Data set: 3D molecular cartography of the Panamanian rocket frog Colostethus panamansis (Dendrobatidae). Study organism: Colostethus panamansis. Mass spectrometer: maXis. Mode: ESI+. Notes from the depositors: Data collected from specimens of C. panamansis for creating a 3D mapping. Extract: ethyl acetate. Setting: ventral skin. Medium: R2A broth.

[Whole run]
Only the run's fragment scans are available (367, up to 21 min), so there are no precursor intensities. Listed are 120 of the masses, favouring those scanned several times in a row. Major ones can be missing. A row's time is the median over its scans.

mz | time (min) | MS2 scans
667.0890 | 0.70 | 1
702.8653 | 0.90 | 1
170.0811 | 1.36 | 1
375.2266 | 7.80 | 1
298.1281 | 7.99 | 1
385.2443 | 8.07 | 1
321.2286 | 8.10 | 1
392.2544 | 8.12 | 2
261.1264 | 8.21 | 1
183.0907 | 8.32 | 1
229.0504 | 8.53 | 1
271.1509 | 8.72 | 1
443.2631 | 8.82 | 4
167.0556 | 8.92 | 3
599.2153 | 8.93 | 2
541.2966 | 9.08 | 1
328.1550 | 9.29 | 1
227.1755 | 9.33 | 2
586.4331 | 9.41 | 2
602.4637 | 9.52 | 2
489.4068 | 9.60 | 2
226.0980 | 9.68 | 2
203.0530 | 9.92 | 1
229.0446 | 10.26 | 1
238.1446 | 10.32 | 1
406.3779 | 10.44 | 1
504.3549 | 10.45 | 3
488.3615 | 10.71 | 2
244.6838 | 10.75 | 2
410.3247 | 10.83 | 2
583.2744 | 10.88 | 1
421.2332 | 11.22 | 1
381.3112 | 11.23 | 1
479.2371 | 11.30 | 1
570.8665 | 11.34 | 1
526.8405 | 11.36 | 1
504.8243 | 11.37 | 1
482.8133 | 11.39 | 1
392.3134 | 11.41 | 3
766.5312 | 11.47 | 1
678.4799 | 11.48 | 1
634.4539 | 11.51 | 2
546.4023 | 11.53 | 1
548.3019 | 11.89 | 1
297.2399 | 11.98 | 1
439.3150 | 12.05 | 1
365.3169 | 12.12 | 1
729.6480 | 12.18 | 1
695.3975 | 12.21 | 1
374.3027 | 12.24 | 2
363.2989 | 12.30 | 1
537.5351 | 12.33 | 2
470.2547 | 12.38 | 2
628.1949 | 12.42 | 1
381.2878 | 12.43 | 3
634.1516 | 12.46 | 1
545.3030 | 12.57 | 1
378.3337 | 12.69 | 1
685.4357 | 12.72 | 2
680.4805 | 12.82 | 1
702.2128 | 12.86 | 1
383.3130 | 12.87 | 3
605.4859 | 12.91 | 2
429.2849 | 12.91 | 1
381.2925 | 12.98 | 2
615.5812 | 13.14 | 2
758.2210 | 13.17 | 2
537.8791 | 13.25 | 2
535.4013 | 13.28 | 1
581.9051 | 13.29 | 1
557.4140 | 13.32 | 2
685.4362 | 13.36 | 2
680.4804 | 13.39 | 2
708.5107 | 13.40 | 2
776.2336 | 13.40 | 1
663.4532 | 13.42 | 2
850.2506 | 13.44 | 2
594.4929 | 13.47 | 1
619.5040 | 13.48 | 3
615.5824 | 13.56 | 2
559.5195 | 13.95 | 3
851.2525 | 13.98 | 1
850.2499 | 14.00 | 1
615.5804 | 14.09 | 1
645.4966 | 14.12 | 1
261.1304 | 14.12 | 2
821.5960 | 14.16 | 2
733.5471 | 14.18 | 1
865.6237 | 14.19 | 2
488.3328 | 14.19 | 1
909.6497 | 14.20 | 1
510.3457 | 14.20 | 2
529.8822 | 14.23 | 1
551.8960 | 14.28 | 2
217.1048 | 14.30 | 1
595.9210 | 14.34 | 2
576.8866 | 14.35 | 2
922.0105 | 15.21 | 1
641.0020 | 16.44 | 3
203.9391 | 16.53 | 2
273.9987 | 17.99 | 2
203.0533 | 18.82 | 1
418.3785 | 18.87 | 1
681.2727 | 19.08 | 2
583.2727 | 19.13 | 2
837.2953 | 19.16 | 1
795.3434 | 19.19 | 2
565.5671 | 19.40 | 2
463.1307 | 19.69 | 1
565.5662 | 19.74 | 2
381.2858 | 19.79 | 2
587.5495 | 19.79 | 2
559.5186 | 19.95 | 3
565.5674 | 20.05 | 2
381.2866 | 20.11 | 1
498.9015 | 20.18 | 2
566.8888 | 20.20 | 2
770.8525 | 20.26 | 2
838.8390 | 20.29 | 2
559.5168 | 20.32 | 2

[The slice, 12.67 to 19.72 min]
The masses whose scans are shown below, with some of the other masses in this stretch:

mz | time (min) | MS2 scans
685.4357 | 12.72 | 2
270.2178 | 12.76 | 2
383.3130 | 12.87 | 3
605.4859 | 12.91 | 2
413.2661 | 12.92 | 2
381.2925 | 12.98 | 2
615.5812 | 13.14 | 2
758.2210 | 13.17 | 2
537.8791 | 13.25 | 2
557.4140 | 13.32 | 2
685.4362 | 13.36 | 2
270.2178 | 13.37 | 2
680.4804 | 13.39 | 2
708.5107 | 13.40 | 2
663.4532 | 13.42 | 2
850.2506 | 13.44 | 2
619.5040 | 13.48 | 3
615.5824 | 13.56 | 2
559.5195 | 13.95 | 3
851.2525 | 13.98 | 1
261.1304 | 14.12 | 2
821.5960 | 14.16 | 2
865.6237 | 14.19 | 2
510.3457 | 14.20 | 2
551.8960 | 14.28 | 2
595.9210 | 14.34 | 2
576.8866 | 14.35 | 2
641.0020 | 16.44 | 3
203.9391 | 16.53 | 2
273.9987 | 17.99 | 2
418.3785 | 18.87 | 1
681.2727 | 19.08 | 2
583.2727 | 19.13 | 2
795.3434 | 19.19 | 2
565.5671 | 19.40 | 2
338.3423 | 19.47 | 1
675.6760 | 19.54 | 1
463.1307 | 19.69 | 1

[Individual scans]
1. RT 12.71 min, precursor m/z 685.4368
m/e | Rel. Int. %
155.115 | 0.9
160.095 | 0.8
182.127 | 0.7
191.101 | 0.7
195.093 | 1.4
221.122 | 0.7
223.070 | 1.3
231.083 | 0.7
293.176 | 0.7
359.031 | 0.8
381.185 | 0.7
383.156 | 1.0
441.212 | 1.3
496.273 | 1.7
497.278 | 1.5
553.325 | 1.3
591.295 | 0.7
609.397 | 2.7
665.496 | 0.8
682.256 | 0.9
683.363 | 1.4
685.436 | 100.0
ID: Best ion formula, uncertain: C42H63NaO4P+. Another ion of the same compound would help confirm this.

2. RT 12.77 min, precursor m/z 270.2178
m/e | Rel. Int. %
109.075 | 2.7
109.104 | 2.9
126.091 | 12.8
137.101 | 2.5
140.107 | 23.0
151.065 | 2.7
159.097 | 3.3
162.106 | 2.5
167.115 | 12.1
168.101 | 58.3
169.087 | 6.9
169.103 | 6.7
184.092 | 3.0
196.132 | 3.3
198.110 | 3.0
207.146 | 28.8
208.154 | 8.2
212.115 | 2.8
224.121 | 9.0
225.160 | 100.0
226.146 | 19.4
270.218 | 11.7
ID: Best ion formula, uncertain: C14H28N3O2+. This scan alone may not settle the call.
Peak formulas, by exact mass: 126.091 = C7H12NO+ loss of C7H16N2O | 140.107 = C8H14NO+ loss of C6H14N2O | 168.101 = C9H14NO2+ loss of C5H14N2 | 225.160 = C12H21N2O2+ loss of C2H7N | 270.218 = C14H28N3O2+ (precursor)

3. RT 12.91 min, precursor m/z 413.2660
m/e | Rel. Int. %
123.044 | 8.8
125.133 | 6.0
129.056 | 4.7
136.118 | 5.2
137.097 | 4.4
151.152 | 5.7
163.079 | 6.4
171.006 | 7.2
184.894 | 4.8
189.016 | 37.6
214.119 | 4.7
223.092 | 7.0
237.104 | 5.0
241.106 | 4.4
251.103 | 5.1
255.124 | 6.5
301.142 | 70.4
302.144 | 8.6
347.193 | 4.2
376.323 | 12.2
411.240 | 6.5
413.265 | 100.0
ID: [M+Na]+ of C24H38O4; a weak lead is Dioctyl Phthalate, CCCCCCCCOC(=O)c1ccccc1C(=O)OCCCCCCCC or something close to it.
Peak formulas, by exact mass: 123.044 = C7H7O2+ | 125.133 = C9H17+ | 129.056 = C6H9O3+ | 137.097 = C9H13O+ | 223.092 = C10H16NaO4+ loss of C14H22 | 301.142 = C16H22NaO4+ loss of C8H16 | 413.265 = C24H38NaO4+ (precursor)
Chance of each structure for C24H38O4 [M+Na]+: 0.35 Dioctyl Phthalate, CCCCCCCCOC(=O)c1ccccc1C(=O)OCCCCCCCC | 0.24 Diisooctyl phthalate, CC(C)CCCCCOC(=O)c1ccccc1C(=O)OCCCCCC(C)C | 0.05 CCCCCCC(C)OC(=O)c1ccccc1C(=O)OC(C)CCCCCC | 0.36 not listed

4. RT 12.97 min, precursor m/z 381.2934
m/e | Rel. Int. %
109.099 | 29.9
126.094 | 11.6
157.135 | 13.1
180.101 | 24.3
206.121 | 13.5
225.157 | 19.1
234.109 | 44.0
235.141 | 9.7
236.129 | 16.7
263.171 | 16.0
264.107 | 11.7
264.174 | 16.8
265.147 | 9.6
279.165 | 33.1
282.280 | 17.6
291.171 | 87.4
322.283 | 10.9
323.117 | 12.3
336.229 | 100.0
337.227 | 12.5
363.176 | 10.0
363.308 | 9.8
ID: Small ions: 157.135 C8H17N2O+.

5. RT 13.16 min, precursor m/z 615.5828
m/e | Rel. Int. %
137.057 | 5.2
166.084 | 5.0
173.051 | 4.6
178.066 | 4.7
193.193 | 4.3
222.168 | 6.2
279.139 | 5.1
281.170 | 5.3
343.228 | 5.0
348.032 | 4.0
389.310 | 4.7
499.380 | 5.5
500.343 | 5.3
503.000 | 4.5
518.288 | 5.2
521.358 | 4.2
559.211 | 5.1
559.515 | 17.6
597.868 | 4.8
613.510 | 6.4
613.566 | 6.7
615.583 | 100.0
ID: Best ion formula, uncertain: C38H76N2NaO2+. Another ion of the same compound would help confirm this.

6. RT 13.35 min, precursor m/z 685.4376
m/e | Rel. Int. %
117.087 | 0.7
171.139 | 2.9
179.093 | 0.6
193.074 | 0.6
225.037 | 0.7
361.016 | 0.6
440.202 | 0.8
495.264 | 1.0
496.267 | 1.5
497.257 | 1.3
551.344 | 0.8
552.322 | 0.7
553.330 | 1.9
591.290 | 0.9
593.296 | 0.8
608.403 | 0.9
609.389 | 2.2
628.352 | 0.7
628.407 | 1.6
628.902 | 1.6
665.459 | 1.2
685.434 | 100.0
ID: Best ion formula, uncertain: C42H63NaO4P+. Another ion of the same compound would help confirm this.

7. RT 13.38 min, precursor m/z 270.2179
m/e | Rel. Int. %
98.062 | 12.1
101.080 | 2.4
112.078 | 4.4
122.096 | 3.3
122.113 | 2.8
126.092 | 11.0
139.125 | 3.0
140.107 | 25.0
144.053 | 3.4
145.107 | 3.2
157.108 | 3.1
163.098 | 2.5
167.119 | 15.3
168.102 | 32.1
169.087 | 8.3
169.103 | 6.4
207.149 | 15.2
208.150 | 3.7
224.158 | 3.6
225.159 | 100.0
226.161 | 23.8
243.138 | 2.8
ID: Likely formula C14H27N3O2 ([M+H]+, ion C14H28N3O2+).
Peak formulas, by exact mass: 98.062 = C5H8NO+ loss of C9H20N2O | 126.092 = C7H12NO+ loss of C7H16N2O | 140.107 = C8H14NO+ loss of C6H14N2O | 167.119 = C9H15N2O+ loss of C5H13NO | 168.102 = C9H14NO2+ loss of C5H14N2 | 207.149 = C12H19N2O+ | 225.159 = C12H21N2O2+ loss of C2H7N

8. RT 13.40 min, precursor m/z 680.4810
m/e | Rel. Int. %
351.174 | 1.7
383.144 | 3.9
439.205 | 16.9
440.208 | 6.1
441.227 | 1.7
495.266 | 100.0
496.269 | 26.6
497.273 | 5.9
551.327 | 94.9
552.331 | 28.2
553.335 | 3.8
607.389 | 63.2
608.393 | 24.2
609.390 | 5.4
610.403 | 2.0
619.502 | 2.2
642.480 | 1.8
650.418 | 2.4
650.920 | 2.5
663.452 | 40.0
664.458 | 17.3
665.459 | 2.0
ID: Best ion formula, uncertain: C42H67NO4P+. Class: Organic phosphoric acids and derivatives.
Peak formulas, by exact mass: 439.205 = C26H32O4P+ | 495.266 = C30H40O4P+ loss of C12H27N | 551.327 = C34H48O4P+ loss of C8H19N | 607.389 = C38H56O4P+ loss of C4H11N | 663.452 = C42H64O4P+ loss of NH3

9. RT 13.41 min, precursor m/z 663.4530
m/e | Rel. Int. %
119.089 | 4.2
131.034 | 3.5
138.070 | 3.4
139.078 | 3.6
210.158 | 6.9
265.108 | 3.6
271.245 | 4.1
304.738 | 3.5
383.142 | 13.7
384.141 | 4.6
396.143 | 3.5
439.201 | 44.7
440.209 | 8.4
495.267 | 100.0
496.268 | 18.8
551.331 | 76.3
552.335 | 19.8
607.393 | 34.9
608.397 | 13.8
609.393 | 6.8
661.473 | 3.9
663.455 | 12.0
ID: Level 3: C42H63O4P | [M+H]+ | Tris(2,4-di-tert-butylphenyl)phosphate or isomer | CC(C)(C)c1ccc(OP(=O)(Oc2ccc(C(C)(C)C)cc2C(C)(C)C)Oc2ccc(C(C)(C)C)cc2C(C)(C)C)c(C(C)(C)C)c1.
Peak formulas, by exact mass: 383.142 = C22H24O4P+ | 439.201 = C26H32O4P+ | 495.267 = C30H40O4P+ loss of C12H24 | 551.331 = C34H48O4P+ loss of C8H16 | 607.393 = C38H56O4P+ loss of C4H8 | 663.455 = C42H64O4P+ (precursor)

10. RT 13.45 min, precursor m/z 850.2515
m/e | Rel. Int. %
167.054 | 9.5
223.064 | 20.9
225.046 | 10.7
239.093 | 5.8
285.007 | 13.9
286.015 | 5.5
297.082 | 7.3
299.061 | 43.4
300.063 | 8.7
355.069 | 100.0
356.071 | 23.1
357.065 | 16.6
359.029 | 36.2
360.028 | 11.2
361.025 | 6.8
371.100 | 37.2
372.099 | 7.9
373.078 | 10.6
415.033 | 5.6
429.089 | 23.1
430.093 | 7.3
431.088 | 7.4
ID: Likely siloxane background ion.

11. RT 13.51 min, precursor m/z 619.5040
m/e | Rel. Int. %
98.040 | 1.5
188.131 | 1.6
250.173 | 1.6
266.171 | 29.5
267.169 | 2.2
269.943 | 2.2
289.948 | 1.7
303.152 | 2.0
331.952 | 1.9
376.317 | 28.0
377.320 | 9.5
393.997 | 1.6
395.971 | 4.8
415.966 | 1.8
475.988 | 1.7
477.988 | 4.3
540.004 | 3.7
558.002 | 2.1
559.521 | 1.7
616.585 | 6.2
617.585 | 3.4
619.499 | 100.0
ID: Ranked ion formulas (unconfirmed): C35H72O6P+, score 0.12.

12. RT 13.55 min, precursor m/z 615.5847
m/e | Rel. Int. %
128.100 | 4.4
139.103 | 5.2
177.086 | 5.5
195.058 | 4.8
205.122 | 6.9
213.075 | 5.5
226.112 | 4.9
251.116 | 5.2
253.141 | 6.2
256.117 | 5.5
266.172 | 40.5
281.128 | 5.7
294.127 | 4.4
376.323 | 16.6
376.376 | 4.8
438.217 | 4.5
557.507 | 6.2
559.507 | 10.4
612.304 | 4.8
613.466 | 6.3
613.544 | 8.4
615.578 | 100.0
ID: Best ion formula, uncertain: C38H76N2NaO2+. Another ion of the same compound would help confirm this.

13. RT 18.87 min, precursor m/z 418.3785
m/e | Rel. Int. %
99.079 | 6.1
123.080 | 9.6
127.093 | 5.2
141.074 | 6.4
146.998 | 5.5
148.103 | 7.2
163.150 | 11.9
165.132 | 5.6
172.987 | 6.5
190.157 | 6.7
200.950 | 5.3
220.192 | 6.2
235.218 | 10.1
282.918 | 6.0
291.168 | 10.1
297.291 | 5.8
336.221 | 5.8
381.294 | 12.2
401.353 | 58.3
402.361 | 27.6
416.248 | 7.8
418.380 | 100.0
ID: Ranked ion formulas (unconfirmed): C26H48N3O+, score 0.88. If right, neutral C26H47N3O, [M+H]+. Under C26H48N3O+: peaks explained: 401.353 C26H45N2O+, 297.291 C18H37N2O+, 235.218 C15H27N2+, 163.150 C12H19+, 123.080 C8H11O+. Precursor loses NH3 to 401.353.

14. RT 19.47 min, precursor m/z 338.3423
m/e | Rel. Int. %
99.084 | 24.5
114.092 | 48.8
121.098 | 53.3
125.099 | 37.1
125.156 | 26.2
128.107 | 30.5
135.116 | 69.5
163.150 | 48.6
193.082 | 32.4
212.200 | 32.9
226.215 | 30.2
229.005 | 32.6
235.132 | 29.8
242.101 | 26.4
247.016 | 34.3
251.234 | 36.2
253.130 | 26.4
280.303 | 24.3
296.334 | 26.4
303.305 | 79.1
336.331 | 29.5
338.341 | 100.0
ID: Best ion formula, uncertain: C22H44NO+. Some main peaks are unassigned, so the spectrum may be mixed.

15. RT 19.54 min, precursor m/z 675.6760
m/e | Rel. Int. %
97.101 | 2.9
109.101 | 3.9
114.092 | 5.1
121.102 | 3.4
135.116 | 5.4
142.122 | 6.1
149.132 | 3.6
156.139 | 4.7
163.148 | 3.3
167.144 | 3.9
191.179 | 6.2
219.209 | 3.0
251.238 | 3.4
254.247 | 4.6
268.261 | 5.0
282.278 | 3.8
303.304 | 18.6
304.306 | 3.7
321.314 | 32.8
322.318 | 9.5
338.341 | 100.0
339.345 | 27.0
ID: Ion formula C44H87N2O2+; adduct and structure open. Class: Fatty Acyls.
Peak formulas, by exact mass: 114.092 = C6H12NO+ | 135.116 = C10H15+ | 142.122 = C8H16NO+ | 156.139 = C9H18NO+ | 191.179 = C14H23+ | 254.247 = C16H32NO+ | 268.261 = C17H34NO+ | 321.314 = C22H41O+ | 338.341 = C22H44NO+

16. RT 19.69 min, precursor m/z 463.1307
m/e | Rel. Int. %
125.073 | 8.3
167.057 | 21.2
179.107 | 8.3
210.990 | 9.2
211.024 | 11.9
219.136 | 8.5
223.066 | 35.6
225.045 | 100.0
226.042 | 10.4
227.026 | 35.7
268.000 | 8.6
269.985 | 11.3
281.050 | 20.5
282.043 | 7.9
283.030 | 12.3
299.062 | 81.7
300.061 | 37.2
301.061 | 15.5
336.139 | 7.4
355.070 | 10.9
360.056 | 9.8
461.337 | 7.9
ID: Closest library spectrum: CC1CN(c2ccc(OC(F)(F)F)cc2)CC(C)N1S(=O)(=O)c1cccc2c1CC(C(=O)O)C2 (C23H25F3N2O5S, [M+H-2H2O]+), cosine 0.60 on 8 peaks; too weak to name it. Small ions: 125.073 C6H9N2O+.

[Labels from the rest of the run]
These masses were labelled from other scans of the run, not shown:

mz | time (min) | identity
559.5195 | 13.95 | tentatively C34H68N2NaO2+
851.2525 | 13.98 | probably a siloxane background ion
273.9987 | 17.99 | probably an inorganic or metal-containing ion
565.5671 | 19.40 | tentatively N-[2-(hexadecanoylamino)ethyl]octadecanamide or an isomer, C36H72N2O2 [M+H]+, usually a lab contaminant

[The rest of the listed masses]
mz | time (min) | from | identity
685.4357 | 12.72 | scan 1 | tentatively C42H63NaO4P+
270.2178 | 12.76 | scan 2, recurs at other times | tentatively C14H28N3O2+ (perhaps background, or a peak's tail)
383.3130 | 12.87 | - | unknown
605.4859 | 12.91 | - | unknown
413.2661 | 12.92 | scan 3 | tentatively Dioctyl Phthalate or an isomer, C24H38O4 [M+Na]+, usually a lab contaminant
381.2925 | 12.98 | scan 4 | unknown
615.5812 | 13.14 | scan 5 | tentatively C38H76N2NaO2+
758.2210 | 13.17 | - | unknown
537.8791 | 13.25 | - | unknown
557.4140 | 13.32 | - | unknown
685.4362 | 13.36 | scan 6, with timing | probably [M+Na]+ of the molecule that gives 663.4532 (tentatively Tris(2,4-di-tert-butylphenyl)phosphate or an isomer), usually a lab contaminant
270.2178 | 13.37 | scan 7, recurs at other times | probably C14H27N3O2 [M+H]+ (perhaps background, or a peak's tail)
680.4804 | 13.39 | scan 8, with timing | probably [M+NH4]+ of the molecule that gives 663.4532 (tentatively Tris(2,4-di-tert-butylphenyl)phosphate or an isomer), usually a lab contaminant
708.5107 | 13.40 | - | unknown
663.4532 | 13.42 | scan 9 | tentatively Tris(2,4-di-tert-butylphenyl)phosphate or an isomer, C42H63O4P [M+H]+, usually a lab contaminant
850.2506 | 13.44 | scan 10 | probably a siloxane background ion
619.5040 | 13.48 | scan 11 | unknown
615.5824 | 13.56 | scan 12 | tentatively C38H76N2NaO2+
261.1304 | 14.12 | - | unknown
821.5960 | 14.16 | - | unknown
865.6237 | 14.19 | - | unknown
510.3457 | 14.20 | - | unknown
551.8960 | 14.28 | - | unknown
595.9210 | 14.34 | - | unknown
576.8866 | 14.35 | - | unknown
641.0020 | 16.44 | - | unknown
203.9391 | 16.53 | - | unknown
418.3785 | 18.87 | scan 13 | unknown
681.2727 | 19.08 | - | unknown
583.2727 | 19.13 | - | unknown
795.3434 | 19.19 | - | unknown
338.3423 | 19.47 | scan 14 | tentatively C22H44NO+ (the spectrum may be mixed)
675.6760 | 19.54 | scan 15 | C44H87N2O2+
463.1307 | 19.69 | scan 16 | unknown

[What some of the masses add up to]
- At 13.42 min, 3 masses probably come from one molecule, tentatively Tris(2,4-di-tert-butylphenyl)phosphate or an isomer (C42H63O4P), usually a lab contaminant: 663.4532 [M+H]+, 685.4362 [M+Na]+ and 680.4804 [M+NH4]+.